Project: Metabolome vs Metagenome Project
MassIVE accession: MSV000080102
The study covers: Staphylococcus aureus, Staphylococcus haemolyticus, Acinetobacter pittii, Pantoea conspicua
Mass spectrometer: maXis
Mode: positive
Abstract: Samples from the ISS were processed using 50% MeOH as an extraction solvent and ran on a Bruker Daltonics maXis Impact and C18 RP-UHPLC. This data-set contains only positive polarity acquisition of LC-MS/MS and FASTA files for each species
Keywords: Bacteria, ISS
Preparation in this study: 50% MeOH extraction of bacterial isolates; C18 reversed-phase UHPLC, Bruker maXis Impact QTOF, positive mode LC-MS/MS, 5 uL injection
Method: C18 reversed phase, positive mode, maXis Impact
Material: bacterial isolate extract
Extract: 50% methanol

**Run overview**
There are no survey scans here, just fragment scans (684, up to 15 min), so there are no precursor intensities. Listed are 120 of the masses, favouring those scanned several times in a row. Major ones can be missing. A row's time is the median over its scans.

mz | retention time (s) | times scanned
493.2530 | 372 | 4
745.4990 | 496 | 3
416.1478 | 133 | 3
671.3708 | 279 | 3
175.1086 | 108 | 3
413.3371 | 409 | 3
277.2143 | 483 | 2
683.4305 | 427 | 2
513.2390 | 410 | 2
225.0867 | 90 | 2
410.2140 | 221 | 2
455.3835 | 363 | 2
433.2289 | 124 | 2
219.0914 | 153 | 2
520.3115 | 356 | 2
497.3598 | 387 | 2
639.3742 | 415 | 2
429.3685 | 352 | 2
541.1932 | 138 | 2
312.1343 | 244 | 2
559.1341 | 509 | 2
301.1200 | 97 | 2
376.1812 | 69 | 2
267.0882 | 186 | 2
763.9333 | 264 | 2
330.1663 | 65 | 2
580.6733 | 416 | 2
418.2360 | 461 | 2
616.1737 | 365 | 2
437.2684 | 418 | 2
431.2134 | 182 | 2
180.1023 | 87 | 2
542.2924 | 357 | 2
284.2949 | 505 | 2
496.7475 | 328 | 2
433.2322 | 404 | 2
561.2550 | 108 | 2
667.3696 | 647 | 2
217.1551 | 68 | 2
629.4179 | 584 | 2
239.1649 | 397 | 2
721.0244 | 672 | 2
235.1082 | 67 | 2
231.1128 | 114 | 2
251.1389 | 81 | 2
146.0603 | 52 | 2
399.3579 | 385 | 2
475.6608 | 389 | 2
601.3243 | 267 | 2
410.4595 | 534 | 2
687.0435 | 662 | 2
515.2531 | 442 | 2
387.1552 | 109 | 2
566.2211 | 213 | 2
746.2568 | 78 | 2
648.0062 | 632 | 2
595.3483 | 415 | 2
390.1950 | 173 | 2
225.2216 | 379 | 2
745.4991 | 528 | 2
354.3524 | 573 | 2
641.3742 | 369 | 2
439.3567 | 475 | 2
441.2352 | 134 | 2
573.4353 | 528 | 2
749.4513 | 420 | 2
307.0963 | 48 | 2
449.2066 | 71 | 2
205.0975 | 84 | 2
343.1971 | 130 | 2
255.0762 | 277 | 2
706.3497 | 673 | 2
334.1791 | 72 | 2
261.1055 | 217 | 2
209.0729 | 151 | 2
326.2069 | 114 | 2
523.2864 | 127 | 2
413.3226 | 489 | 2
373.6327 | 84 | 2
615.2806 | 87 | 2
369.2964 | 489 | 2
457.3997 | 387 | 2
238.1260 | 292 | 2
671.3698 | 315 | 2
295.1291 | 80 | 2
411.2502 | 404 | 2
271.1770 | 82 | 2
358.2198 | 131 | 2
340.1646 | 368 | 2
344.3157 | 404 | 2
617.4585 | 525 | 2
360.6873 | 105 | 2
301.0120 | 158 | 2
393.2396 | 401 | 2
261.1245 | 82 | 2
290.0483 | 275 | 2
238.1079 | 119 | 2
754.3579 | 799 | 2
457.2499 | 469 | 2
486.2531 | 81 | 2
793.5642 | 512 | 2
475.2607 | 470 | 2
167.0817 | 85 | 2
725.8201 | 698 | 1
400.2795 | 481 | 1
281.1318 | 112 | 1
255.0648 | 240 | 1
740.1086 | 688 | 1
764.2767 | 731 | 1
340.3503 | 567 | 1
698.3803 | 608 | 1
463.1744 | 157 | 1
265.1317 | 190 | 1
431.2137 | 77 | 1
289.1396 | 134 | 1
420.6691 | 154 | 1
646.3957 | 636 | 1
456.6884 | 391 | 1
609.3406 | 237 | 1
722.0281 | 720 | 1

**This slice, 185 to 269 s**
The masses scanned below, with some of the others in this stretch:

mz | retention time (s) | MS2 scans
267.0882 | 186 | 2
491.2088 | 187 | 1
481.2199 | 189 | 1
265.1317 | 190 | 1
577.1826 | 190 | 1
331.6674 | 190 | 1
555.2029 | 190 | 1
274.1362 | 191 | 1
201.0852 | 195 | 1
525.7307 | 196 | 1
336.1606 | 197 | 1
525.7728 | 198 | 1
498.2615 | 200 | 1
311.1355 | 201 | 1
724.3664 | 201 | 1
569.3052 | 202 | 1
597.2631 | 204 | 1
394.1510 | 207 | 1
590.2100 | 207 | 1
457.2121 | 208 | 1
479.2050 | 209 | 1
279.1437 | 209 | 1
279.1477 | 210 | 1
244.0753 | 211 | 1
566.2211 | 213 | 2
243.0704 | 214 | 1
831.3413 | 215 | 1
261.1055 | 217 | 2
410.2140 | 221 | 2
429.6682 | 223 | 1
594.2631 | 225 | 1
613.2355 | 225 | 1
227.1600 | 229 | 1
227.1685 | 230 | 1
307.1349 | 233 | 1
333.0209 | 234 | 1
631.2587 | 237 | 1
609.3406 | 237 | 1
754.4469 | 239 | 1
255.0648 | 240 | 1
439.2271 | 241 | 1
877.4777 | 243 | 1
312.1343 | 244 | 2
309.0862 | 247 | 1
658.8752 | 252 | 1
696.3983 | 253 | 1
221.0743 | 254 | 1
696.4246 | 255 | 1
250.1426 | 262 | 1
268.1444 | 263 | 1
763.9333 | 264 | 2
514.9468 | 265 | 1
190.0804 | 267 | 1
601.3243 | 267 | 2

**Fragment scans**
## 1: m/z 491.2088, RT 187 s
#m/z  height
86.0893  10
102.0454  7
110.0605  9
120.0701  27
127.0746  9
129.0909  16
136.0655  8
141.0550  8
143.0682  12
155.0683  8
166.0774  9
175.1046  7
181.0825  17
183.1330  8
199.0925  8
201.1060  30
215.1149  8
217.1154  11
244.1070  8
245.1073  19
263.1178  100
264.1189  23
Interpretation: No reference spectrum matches. No confident formula. By mass alone: 141.0550 C7H9O3+, 110.0605 C6H8NO+.

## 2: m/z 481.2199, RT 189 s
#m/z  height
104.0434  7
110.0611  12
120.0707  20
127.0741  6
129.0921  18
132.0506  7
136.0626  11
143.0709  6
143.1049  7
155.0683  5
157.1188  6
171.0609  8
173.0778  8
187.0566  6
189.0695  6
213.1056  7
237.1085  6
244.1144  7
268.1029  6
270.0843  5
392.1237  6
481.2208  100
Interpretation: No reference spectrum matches. No confident formula. By mass alone: 143.0709 C7H11O3+.

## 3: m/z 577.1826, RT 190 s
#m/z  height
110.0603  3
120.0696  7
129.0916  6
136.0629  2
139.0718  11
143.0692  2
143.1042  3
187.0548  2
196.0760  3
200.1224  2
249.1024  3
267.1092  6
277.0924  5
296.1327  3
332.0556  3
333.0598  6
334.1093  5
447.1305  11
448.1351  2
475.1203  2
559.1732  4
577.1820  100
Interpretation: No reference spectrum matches. No confident formula. Neutral losses: H2O to 559.1732. By mass alone: 129.0916 C7H13O2+, 110.0603 C6H8NO+.

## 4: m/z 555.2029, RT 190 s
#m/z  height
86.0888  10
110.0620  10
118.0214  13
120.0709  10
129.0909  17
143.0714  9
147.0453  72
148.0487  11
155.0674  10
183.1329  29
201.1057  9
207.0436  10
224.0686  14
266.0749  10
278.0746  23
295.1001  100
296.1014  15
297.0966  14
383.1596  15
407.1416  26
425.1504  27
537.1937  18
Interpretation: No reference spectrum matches. No confident formula. Neutral losses: H2O to 537.1937.

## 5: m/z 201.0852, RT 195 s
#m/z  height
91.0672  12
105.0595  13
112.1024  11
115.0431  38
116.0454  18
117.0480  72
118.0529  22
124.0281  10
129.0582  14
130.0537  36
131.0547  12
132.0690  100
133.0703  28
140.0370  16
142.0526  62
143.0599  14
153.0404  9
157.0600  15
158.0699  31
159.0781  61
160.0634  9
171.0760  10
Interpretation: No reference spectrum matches. No confident formula. By mass alone: 171.0760 C7H11N2O3+, 157.0600 C6H9N2O3+.

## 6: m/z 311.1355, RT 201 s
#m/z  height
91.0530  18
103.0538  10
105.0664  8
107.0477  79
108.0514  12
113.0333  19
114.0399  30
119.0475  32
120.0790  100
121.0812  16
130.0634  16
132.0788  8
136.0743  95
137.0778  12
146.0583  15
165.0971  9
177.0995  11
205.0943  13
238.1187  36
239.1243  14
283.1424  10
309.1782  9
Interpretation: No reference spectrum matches. No confident formula. By mass alone: 103.0538 C8H7+.

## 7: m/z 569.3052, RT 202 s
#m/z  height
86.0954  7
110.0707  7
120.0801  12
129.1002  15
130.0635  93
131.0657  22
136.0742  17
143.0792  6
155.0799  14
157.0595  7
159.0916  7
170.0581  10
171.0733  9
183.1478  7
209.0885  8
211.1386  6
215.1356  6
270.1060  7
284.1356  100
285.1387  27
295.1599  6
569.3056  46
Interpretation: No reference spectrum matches. No confident formula. By mass alone: 159.0916 C10H11N2+, 120.0801 C8H10N+, 110.0707 C5H8N3+, 86.0954 C5H12N+.

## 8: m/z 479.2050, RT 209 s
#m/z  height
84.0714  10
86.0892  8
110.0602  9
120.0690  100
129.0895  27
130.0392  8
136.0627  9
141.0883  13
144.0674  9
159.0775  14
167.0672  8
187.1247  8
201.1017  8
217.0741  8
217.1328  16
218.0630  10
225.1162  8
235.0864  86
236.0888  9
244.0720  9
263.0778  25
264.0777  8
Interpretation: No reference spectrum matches. No confident formula. By mass alone: 130.0392 C7H4N3+, 110.0602 C6H8NO+.

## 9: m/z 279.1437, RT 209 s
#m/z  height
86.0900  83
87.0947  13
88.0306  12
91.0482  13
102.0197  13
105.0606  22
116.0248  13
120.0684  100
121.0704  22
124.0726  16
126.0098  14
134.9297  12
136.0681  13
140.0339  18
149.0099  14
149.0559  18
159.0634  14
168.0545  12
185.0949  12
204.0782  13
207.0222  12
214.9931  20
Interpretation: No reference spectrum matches. No confident formula. By mass alone: 140.0339 C6H6NO3+.

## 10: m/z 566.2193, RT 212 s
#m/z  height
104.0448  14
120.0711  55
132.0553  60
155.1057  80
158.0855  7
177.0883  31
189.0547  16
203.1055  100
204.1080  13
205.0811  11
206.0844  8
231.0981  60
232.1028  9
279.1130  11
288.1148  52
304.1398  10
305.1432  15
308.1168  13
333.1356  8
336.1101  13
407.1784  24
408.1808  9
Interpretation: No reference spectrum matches. No confident formula. By mass alone: 132.0553 C7H6N3+.

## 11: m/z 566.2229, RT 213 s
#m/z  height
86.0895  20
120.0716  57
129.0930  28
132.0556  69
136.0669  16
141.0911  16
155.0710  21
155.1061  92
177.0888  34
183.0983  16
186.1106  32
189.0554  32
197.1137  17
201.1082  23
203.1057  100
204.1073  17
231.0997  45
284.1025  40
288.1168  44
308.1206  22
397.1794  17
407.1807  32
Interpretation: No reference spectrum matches. No confident formula. By mass alone: 155.0710 C8H11O3+, 141.0911 C8H13O2+.

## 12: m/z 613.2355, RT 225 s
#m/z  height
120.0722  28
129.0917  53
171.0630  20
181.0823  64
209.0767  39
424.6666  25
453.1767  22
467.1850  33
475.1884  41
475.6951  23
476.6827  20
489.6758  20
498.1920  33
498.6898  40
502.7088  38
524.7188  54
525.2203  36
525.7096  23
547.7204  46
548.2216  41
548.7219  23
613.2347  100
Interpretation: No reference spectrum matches. No confident formula. By mass alone: 129.0917 C7H13O2+.

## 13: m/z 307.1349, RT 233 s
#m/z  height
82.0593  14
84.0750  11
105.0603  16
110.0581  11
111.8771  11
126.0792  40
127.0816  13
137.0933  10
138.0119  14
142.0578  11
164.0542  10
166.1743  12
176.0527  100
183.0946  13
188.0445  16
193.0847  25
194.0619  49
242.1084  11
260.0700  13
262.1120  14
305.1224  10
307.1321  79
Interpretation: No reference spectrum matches. No confident formula. Neutral losses: CH3NO to 262.1120.

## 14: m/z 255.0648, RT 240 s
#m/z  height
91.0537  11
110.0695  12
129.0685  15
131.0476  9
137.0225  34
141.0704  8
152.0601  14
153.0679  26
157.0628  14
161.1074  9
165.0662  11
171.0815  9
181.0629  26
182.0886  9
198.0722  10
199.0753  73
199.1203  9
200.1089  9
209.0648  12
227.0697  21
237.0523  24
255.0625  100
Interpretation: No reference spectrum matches. No confident formula. Neutral losses: CO to 227.0697. By mass alone: 141.0704 C11H9+, 91.0537 C7H7+.

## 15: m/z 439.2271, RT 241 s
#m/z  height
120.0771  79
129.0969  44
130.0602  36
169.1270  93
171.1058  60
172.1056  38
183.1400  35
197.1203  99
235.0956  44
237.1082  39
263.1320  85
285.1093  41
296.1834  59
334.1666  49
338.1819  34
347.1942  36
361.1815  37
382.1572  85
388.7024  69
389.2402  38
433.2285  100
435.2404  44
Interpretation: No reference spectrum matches. No confident formula. Neutral losses: C6H6 to 361.1815.

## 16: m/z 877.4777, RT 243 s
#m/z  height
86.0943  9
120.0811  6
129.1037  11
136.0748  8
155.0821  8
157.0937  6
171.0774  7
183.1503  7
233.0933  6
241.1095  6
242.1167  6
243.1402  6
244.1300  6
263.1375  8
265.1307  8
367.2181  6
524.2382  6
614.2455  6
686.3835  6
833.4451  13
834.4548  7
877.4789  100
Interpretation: Best ion formula, uncertain: C43H66N8NaO10+. A better scan would help confirm this.
Peak formulas, by exact mass: 877.4789 = C43H66N8NaO10+ (precursor); 834.4548 = C41H63N8NaO9+•; 833.4451 = C42H62N6NaO10+; 242.1167 = C15H16NO2+; 233.0933 = C15H14NaO+; 171.0774 = C10H12NaO+; 136.0748 = C8H10NO+; 120.0811 = C8H10N+

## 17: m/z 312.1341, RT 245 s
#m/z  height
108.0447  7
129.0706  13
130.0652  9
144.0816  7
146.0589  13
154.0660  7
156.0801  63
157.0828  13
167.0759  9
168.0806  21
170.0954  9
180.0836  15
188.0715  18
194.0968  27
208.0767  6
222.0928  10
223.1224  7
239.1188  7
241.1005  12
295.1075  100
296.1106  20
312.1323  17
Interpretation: Ion C17H18N3O3+, likely [M+H]+ of C17H17N3O3; structure open.
Peak formulas, by exact mass: 312.1323 = C17H18N3O3+ (precursor); 295.1075 = C17H15N2O3+; 239.1188 = C15H15N2O+; 223.1224 = C15H15N2+; 208.0767 = C14H10NO+; 194.0968 = C14H12N+; 188.0715 = C11H10NO2+; 170.0954 = C12H12N+; 168.0806 = C12H10N+; 156.0801 = C11H10N+; 146.0589 = C9H8NO+; 144.0816 = C10H10N+; 130.0652 = C9H8N+; 129.0706 = C10H9+; 108.0447 = C6H6NO+

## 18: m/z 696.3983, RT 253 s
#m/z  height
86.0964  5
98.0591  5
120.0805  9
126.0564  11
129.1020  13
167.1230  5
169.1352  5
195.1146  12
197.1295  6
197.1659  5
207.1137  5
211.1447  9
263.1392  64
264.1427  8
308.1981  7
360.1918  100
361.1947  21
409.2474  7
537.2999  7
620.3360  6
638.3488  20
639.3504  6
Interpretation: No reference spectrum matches. No confident formula. By mass alone: 120.0805 C8H10N+, 86.0964 C5H12N+.

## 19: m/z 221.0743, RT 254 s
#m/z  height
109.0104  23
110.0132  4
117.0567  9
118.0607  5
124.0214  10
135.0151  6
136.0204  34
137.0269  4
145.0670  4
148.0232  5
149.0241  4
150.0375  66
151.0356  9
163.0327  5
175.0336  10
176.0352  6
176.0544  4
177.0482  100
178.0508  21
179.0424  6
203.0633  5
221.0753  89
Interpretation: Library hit: 2-(4-Morpholinyl)benzothiazole; C11H12N2OS; [M+H]+; c1ccc2sc(N3CCOCC3)nc2c1.
Peak formulas, by exact mass: 221.0753 = C11H13N2OS+ (precursor); 203.0633 = C11H11N2S+; 177.0482 = C9H9N2S+; 163.0327 = C8H7N2S+; 150.0375 = C8H8NS+; 124.0214 = C6H6NS+; 109.0104 = C6H5S+

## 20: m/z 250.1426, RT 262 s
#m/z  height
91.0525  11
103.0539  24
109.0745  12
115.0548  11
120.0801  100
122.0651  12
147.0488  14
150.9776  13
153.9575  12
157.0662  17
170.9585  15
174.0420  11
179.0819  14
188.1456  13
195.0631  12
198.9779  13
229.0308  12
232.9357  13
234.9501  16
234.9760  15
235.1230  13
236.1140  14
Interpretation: Best ion formula, uncertain: C14H20NO3+. A better scan would help confirm this. Some main peaks are unassigned, so the spectrum may be mixed.

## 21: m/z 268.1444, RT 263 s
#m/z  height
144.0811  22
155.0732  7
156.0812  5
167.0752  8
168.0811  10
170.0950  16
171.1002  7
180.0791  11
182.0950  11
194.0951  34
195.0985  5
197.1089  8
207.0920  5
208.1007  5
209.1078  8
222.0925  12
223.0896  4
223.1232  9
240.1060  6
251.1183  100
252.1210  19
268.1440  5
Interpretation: Ion C16H18N3O+, likely [M+H]+ of C16H17N3O; structure open.
Peak formulas, by exact mass: 268.1440 = C16H18N3O+ (precursor); 251.1183 = C16H15N2O+; 223.1232 = C15H15N2+; 222.0925 = C15H12NO+; 209.1078 = C14H13N2+; 207.0920 = C14H11N2+; 194.0951 = C14H12N+; 168.0811 = C12H10N+; 156.0812 = C11H10N+; 144.0811 = C10H10N+
Candidates for C16H17N3O [M+H]+, with the chance of each: NC(=O)C1=CN2CCc3c([nH]c4ccccc34)C2CC1 (in silico) (15%); other (85%)

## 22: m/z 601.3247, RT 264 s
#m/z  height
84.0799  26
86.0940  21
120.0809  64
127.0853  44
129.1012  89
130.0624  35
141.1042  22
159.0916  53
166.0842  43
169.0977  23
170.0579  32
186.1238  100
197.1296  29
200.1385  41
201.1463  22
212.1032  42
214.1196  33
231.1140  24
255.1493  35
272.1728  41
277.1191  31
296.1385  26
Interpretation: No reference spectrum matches. No confident formula. By mass alone: 159.0916 C10H11N2+, 120.0809 C8H10N+, 84.0799 C5H10N+. Commonly read as 159.0916 (tryptophan immonium), 120.0809 (phenylalanine immonium), 84.0799 (lysine or pipecolate immonium), though other structures fit.

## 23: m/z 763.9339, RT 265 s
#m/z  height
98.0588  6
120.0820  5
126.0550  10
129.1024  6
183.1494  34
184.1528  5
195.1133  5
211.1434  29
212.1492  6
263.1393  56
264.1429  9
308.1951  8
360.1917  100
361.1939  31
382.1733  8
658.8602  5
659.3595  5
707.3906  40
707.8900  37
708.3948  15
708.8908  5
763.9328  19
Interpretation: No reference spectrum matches. No confident formula. By mass alone: 129.1024 C6H13N2O+, 126.0550 C6H8NO2+.

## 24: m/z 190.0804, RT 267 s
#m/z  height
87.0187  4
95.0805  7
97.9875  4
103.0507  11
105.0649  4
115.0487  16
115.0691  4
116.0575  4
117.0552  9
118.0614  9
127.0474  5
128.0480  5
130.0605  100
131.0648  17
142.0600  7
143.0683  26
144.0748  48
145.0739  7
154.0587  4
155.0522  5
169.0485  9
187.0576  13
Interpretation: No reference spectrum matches. No confident formula. Neutral losses: CH2O2 to 144.0748, C2H5NO2 to 115.0487. By mass alone: 142.0600 C5H8N3O2+.

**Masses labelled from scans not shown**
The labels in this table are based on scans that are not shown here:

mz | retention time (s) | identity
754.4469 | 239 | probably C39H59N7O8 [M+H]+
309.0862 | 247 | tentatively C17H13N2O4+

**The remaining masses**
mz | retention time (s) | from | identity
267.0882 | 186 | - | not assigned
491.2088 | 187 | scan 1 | not assigned
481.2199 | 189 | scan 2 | not assigned
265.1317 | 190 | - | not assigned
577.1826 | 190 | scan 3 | not assigned
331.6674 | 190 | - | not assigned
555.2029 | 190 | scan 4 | not assigned
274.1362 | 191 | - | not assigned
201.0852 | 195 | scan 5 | not assigned
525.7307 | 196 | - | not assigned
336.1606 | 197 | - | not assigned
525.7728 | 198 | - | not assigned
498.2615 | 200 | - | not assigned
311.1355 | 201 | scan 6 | not assigned
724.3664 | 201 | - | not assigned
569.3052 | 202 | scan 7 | not assigned
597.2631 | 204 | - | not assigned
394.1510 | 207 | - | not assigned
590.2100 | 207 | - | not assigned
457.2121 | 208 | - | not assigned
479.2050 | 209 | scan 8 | not assigned
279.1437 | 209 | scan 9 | not assigned
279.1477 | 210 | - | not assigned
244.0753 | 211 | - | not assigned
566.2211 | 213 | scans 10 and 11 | not assigned
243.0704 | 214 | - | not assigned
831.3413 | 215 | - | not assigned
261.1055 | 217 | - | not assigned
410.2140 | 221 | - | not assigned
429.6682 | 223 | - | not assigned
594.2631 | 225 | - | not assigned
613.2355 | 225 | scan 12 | not assigned
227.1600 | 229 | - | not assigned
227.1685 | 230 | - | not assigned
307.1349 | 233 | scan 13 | not assigned
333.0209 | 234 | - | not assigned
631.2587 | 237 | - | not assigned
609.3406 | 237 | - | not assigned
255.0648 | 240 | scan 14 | not assigned
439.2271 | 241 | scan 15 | not assigned
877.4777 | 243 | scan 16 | tentatively C43H66N8NaO10+
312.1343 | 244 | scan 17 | probably C17H17N3O3 [M+H]+
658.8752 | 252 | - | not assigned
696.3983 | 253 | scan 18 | not assigned
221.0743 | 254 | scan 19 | putatively 2-(4-Morpholinyl)benzothiazole, C11H12N2OS [M+H]+, usually a lab contaminant
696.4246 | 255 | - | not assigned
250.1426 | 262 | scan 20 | tentatively C14H20NO3+ (the spectrum may be mixed)
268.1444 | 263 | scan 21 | probably C16H17N3O [M+H]+
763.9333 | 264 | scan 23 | not assigned
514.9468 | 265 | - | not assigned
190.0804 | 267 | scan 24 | not assigned
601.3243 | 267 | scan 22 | not assigned